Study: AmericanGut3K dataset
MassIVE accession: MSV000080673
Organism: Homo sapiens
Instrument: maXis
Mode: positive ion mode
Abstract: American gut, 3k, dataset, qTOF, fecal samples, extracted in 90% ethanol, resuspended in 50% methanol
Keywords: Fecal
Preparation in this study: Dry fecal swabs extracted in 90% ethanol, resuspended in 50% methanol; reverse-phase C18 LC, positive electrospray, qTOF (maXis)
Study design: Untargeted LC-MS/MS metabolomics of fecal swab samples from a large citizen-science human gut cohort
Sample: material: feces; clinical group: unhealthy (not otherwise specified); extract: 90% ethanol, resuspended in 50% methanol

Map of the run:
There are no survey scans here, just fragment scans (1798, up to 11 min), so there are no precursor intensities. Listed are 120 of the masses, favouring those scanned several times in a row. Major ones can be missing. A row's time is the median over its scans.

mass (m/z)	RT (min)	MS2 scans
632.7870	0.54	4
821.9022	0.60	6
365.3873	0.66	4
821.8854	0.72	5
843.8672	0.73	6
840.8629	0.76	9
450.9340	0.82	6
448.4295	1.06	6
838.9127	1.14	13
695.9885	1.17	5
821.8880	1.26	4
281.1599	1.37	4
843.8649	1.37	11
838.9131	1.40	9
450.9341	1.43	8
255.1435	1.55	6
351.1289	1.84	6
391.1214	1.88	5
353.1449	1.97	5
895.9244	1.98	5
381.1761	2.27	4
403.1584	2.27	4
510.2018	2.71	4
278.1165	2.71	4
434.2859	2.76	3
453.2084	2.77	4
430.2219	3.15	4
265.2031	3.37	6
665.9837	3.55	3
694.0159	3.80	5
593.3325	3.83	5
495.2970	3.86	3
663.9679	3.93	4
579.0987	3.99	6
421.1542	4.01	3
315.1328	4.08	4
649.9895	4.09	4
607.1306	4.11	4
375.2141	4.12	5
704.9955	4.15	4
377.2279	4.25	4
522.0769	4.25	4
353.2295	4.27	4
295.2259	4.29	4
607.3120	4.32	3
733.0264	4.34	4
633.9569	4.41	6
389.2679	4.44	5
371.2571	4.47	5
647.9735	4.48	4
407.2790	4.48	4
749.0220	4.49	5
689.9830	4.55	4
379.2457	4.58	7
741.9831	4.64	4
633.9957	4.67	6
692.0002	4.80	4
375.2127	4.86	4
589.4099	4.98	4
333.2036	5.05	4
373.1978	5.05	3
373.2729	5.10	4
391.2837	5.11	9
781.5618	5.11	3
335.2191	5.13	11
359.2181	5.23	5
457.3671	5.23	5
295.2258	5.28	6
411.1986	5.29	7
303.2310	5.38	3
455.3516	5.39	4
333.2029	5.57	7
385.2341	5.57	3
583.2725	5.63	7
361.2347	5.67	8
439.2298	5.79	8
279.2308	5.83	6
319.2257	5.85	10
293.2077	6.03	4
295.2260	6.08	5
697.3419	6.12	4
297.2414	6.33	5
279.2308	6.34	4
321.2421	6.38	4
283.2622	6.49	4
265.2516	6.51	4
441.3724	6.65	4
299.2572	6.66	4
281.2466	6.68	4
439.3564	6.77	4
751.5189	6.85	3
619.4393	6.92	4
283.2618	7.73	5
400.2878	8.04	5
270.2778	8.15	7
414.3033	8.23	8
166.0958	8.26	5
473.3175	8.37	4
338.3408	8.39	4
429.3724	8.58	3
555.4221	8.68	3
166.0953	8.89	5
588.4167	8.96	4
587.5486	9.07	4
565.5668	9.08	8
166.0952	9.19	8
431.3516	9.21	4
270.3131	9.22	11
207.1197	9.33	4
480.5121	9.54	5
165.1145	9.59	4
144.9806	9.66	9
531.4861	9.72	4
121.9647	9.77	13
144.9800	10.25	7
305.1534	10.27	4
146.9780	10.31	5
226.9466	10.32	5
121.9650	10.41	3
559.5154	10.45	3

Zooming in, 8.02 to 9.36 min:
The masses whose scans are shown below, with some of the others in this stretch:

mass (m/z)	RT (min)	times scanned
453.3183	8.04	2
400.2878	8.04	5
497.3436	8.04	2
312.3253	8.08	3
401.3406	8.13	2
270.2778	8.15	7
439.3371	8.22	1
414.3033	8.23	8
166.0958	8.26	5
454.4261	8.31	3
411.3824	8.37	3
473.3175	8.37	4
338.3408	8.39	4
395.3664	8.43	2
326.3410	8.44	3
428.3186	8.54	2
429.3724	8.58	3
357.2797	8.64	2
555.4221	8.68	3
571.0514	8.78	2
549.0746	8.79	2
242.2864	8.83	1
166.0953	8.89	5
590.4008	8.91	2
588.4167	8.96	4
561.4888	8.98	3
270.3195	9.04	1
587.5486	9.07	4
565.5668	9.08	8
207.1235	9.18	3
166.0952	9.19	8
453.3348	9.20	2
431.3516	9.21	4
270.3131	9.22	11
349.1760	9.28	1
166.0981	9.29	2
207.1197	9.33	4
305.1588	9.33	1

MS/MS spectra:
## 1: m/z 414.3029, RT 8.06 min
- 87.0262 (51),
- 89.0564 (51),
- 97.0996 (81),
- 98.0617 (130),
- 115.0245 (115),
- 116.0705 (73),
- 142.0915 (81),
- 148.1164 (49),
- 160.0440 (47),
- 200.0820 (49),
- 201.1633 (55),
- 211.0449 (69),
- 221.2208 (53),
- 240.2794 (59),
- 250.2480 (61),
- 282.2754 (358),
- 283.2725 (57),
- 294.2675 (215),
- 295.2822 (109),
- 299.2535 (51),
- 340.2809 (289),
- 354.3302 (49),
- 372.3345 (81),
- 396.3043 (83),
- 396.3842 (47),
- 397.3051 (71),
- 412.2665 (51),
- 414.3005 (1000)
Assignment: Low-mass fragments fit 116.0705 C5H10NO2+, 97.0996 C7H13+.

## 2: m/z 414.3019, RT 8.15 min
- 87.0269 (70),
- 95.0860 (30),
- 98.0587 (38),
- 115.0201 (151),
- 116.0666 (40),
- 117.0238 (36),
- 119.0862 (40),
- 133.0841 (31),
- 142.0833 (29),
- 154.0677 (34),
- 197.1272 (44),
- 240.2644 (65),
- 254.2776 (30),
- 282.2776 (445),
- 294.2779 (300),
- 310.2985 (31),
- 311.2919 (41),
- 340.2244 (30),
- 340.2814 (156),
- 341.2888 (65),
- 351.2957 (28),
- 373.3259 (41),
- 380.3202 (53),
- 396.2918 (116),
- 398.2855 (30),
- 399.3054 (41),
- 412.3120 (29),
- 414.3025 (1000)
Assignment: Tentative formulas, best first: C23H44NO3S+ 0.81. If right, neutral C23H43NO3S, [M+H]+. Assuming C23H44NO3S+: fragments: 396.2918 C23H42NO2S+, 341.2888 C21H41OS+, 340.2814 C20H38NO3+, 311.2919 C20H39O2+, 294.2779 C19H36NO+, 282.2776 C18H36NO+, 154.0677 C8H12NS+, 119.0862 C9H11+, 115.0201 C5H7OS+, 98.0587 C5H8NO+, 95.0860 C7H11+, 87.0269 C4H7S+. Mass differences fit H2O to 396.2918.

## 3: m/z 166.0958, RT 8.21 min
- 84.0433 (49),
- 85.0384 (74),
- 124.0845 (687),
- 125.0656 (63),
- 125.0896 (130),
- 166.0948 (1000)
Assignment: Mass differences fit C2H2O to 124.0845. Low-mass fragments fit 85.0384 C3H5N2O+.

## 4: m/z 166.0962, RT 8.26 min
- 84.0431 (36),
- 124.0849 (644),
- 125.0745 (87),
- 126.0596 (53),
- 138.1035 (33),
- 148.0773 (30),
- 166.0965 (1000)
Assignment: Likely formula C8H11N3O ([M+H]+, ion C8H12N3O+).
Assigned peaks: 166.0965: C8H12N3O+ (precursor); 138.1035: C7H12N3+ (loss of CO); 124.0849: C6H10N3+ (loss of C2H2O); 84.0431: C4H6NO+ (loss of C4H6N2)
Possible structures for C8H11N3O [M+H]+ (probability): CC(=O)Nc1ccc(C)c(N)n1 (in silico), p=8%; CC(=O)Nc1cc(C)cc(N)n1 (in silico), p=4%; CC(=O)Nc1nc(N)ccc1C (in silico), p=3%; other, p=85%

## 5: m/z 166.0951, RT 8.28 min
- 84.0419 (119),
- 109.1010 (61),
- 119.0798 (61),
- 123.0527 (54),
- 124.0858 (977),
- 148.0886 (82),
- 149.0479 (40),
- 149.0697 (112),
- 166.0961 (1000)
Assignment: Likely formula C8H11N3O ([M+H]+, ion C8H12N3O+). A better scan would help confirm this.
Assigned peaks: 166.0961: C8H12N3O+ (precursor); 149.0697: C8H9N2O+ (loss of NH3); 124.0858: C6H10N3+ (loss of C2H2O)

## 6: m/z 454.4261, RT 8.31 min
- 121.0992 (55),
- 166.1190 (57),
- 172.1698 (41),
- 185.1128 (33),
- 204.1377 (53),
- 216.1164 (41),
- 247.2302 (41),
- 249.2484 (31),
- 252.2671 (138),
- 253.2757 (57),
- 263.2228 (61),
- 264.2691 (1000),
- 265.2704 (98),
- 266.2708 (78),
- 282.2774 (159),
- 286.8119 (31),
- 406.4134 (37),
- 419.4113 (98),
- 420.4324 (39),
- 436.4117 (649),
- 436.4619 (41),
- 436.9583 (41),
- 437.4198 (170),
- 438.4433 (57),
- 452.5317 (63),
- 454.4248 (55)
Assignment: Fragments are those of a ceramide. Mass fits Cer 28:1;O2, C28H55NO3, as [M+H]+.
Assigned peaks: 454.4248: C28H56NO3+ (precursor); 436.4117: C28H54NO2+ (loss of H2O); 282.2774: C18H36NO+ (loss of C10H20O2); 264.2691: C18H34N+ (loss of C10H22O3); 252.2671: C17H34N+; 172.1698: C10H22NO+; 121.0992: C9H13+

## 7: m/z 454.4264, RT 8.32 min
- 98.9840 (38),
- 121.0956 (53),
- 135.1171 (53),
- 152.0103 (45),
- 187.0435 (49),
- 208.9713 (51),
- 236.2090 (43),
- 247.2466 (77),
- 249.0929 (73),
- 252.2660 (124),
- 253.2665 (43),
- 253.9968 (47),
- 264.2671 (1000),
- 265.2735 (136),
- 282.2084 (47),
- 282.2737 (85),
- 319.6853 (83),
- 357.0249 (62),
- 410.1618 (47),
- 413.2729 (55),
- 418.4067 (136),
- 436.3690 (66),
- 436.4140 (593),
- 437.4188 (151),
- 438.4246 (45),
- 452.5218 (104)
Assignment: A weak lead: Cer 28:1;O2, C28H55NO3, [M+H]+.
Assigned peaks: 436.4140: C28H54NO2+ (loss of H2O); 418.4067: C28H52NO+ (loss of 2 H2O); 264.2671: C18H34N+ (loss of C10H22O3); 252.2660: C17H34N+; 135.1171: C10H15+

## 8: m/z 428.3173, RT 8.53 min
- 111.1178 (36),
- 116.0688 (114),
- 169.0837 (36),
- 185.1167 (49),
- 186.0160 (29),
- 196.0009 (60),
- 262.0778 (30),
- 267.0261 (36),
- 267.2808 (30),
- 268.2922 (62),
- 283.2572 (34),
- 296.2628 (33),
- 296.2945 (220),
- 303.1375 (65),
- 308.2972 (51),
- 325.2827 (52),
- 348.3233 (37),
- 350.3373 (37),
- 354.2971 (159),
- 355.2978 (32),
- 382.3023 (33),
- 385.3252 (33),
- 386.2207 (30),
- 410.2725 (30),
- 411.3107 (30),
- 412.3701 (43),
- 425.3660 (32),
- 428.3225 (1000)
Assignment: Tentative formulas, best first: C24H46NO3S+ 0.69; C27H42NO3+ 0.17. If right, neutral C24H45NO3S, [M+H]+. Assuming C24H46NO3S+: fragment formulas: 354.2971 C21H40NO3+, 350.3373 C23H44NO+, 348.3233 C23H42NO+, 308.2972 C20H38NO+, 296.2945 C19H38NO+, 185.1167 C10H17O3+, 169.0837 C9H13O3+, 116.0688 C5H10NO2+, 111.1178 C8H15+.

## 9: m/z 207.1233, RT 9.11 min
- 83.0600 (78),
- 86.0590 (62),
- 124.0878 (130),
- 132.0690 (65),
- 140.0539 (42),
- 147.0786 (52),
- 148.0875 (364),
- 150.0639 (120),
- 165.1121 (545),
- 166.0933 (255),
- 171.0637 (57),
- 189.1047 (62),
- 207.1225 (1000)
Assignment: The ion is C10H15N4O+.
Assigned peaks: 207.1225: C10H15N4O+ (precursor); 165.1121: C8H13N4+ (loss of C2H2O); 148.0875: C8H10N3+ (loss of C2H5NO); 124.0878: C6H10N3+ (loss of C4H5NO); 86.0590: C4H8NO+ (loss of C6H7N3); 83.0600: C4H7N2+ (loss of C6H8N2O)

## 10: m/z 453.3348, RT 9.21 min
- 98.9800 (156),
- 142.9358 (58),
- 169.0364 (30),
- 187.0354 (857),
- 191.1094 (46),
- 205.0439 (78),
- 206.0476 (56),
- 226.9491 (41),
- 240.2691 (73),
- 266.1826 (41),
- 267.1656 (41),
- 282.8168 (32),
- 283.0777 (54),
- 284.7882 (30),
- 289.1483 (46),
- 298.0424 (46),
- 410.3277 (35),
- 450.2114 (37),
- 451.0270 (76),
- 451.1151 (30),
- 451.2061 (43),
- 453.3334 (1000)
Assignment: The ion is C30H45O3+. A better scan would help confirm this. Much of the strong signal is not assigned to this ion.

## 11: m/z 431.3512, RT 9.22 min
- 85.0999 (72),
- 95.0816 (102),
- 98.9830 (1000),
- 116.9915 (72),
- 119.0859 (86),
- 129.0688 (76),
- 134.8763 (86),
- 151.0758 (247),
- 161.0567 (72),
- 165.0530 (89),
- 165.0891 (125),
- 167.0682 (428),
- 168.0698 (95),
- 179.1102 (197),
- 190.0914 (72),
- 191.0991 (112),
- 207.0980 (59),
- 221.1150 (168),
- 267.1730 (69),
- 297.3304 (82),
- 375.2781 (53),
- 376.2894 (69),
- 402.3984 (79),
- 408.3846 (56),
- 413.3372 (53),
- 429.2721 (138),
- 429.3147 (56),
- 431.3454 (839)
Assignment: Low-mass fragments fit 119.0859 C9H11+, 85.0999 C6H13+.

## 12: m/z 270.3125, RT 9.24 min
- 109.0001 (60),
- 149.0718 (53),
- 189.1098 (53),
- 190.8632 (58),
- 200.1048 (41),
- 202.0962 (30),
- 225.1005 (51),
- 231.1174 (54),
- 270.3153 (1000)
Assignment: The ion is C18H40N+. A better scan would help confirm this.

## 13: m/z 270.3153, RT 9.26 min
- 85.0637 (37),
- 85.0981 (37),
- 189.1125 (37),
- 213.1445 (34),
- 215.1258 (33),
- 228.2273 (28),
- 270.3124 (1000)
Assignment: The ion is C18H40N+. A better scan would help confirm this.

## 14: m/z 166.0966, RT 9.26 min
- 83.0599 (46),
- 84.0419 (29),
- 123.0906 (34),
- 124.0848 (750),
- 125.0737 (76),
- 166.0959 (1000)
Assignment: The ion is C8H12N3O+. A better scan would help confirm this.

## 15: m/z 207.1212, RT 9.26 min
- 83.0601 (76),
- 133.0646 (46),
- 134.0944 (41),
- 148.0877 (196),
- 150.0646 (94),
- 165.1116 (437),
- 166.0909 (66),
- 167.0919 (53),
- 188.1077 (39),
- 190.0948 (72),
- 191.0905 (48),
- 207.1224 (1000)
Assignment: Likely formula C10H14N4O ([M+H]+, ion C10H15N4O+).
Assigned peaks: 207.1224: C10H15N4O+ (precursor); 191.0905: C9H11N4O+ (loss of CH4); 167.0919: C7H11N4O+ (loss of C3H4); 165.1116: C8H13N4+ (loss of C2H2O); 150.0646: C7H8N3O+ (loss of C3H7N); 148.0877: C8H10N3+ (loss of C2H5NO); 134.0944: C9H12N+ (loss of CH3N3O); 83.0601: C4H7N2+ (loss of C6H8N2O)

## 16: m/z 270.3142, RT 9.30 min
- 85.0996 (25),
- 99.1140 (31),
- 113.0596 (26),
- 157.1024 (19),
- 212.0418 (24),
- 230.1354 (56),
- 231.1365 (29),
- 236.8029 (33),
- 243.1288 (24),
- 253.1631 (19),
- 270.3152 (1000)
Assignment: Ion formula probably C18H40N+.

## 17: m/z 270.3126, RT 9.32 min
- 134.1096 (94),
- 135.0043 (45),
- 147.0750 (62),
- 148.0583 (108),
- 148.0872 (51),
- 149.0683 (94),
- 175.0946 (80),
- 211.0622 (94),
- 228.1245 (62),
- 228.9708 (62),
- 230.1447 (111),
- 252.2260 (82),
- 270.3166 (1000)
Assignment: Ion formula probably C18H40N+. A better scan would help confirm this.

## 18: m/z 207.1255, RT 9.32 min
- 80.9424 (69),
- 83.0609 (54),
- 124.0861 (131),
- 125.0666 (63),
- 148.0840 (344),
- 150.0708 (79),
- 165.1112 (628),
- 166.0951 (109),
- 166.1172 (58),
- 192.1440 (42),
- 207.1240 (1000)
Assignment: Ion formula probably C10H15N4O+. A better scan would help confirm this.

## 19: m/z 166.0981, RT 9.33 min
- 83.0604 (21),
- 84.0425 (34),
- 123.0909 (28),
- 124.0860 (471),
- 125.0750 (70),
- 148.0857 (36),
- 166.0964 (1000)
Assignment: Likely formula C8H11N3O ([M+H]+, ion C8H12N3O+).
Assigned peaks: 166.0964: C8H12N3O+ (precursor); 148.0857: C8H10N3+ (loss of H2O); 124.0860: C6H10N3+ (loss of C2H2O); 123.0909: C7H11N2+ (loss of HNCO); 84.0425: C4H6NO+ (loss of C4H6N2); 83.0604: C4H7N2+ (loss of C4H5NO)
Possible structures for C8H11N3O [M+H]+ (probability): N-(2,4-diaminophenyl)acetamide, CC(=O)Nc1ccc(N)cc1N, p=6%; CC(=O)Nc1ccc(C)c(N)n1 (in silico), p=5%; CC(=O)Nc1nc(N)ccc1C (in silico), p=4%; CC(=O)Nc1cc(C)cc(N)n1 (in silico), p=4%; other, p=81%

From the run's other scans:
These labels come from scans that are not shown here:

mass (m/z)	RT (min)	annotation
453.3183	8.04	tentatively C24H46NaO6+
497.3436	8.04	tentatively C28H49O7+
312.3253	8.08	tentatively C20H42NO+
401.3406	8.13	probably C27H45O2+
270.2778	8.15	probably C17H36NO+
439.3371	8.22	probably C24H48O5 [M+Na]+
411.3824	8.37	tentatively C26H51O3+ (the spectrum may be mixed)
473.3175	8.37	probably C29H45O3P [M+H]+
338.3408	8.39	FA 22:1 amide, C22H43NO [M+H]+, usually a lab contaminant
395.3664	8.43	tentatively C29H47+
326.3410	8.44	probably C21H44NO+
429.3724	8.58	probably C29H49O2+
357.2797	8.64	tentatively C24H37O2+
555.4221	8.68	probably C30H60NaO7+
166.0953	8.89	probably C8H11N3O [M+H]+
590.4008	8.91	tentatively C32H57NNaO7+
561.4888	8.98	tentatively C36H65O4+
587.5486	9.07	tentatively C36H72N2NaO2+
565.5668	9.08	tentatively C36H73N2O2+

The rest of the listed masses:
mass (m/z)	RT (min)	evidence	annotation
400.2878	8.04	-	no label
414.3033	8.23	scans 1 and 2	no label
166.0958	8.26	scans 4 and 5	probably C8H11N3O [M+H]+
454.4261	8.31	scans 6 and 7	Cer 28:1;O2, C28H55NO3 [M+H]+
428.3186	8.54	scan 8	no label
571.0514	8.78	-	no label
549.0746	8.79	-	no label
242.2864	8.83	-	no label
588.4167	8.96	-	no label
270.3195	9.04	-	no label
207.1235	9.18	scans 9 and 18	C10H15N4O+
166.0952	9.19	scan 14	probably C8H12N3O+
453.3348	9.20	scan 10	probably C30H45O3+ (the spectrum may be mixed)
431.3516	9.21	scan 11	no label
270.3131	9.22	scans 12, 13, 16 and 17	probably C18H40N+
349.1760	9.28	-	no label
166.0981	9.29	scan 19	probably C8H11N3O [M+H]+
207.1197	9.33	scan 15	probably C10H14N4O [M+H]+
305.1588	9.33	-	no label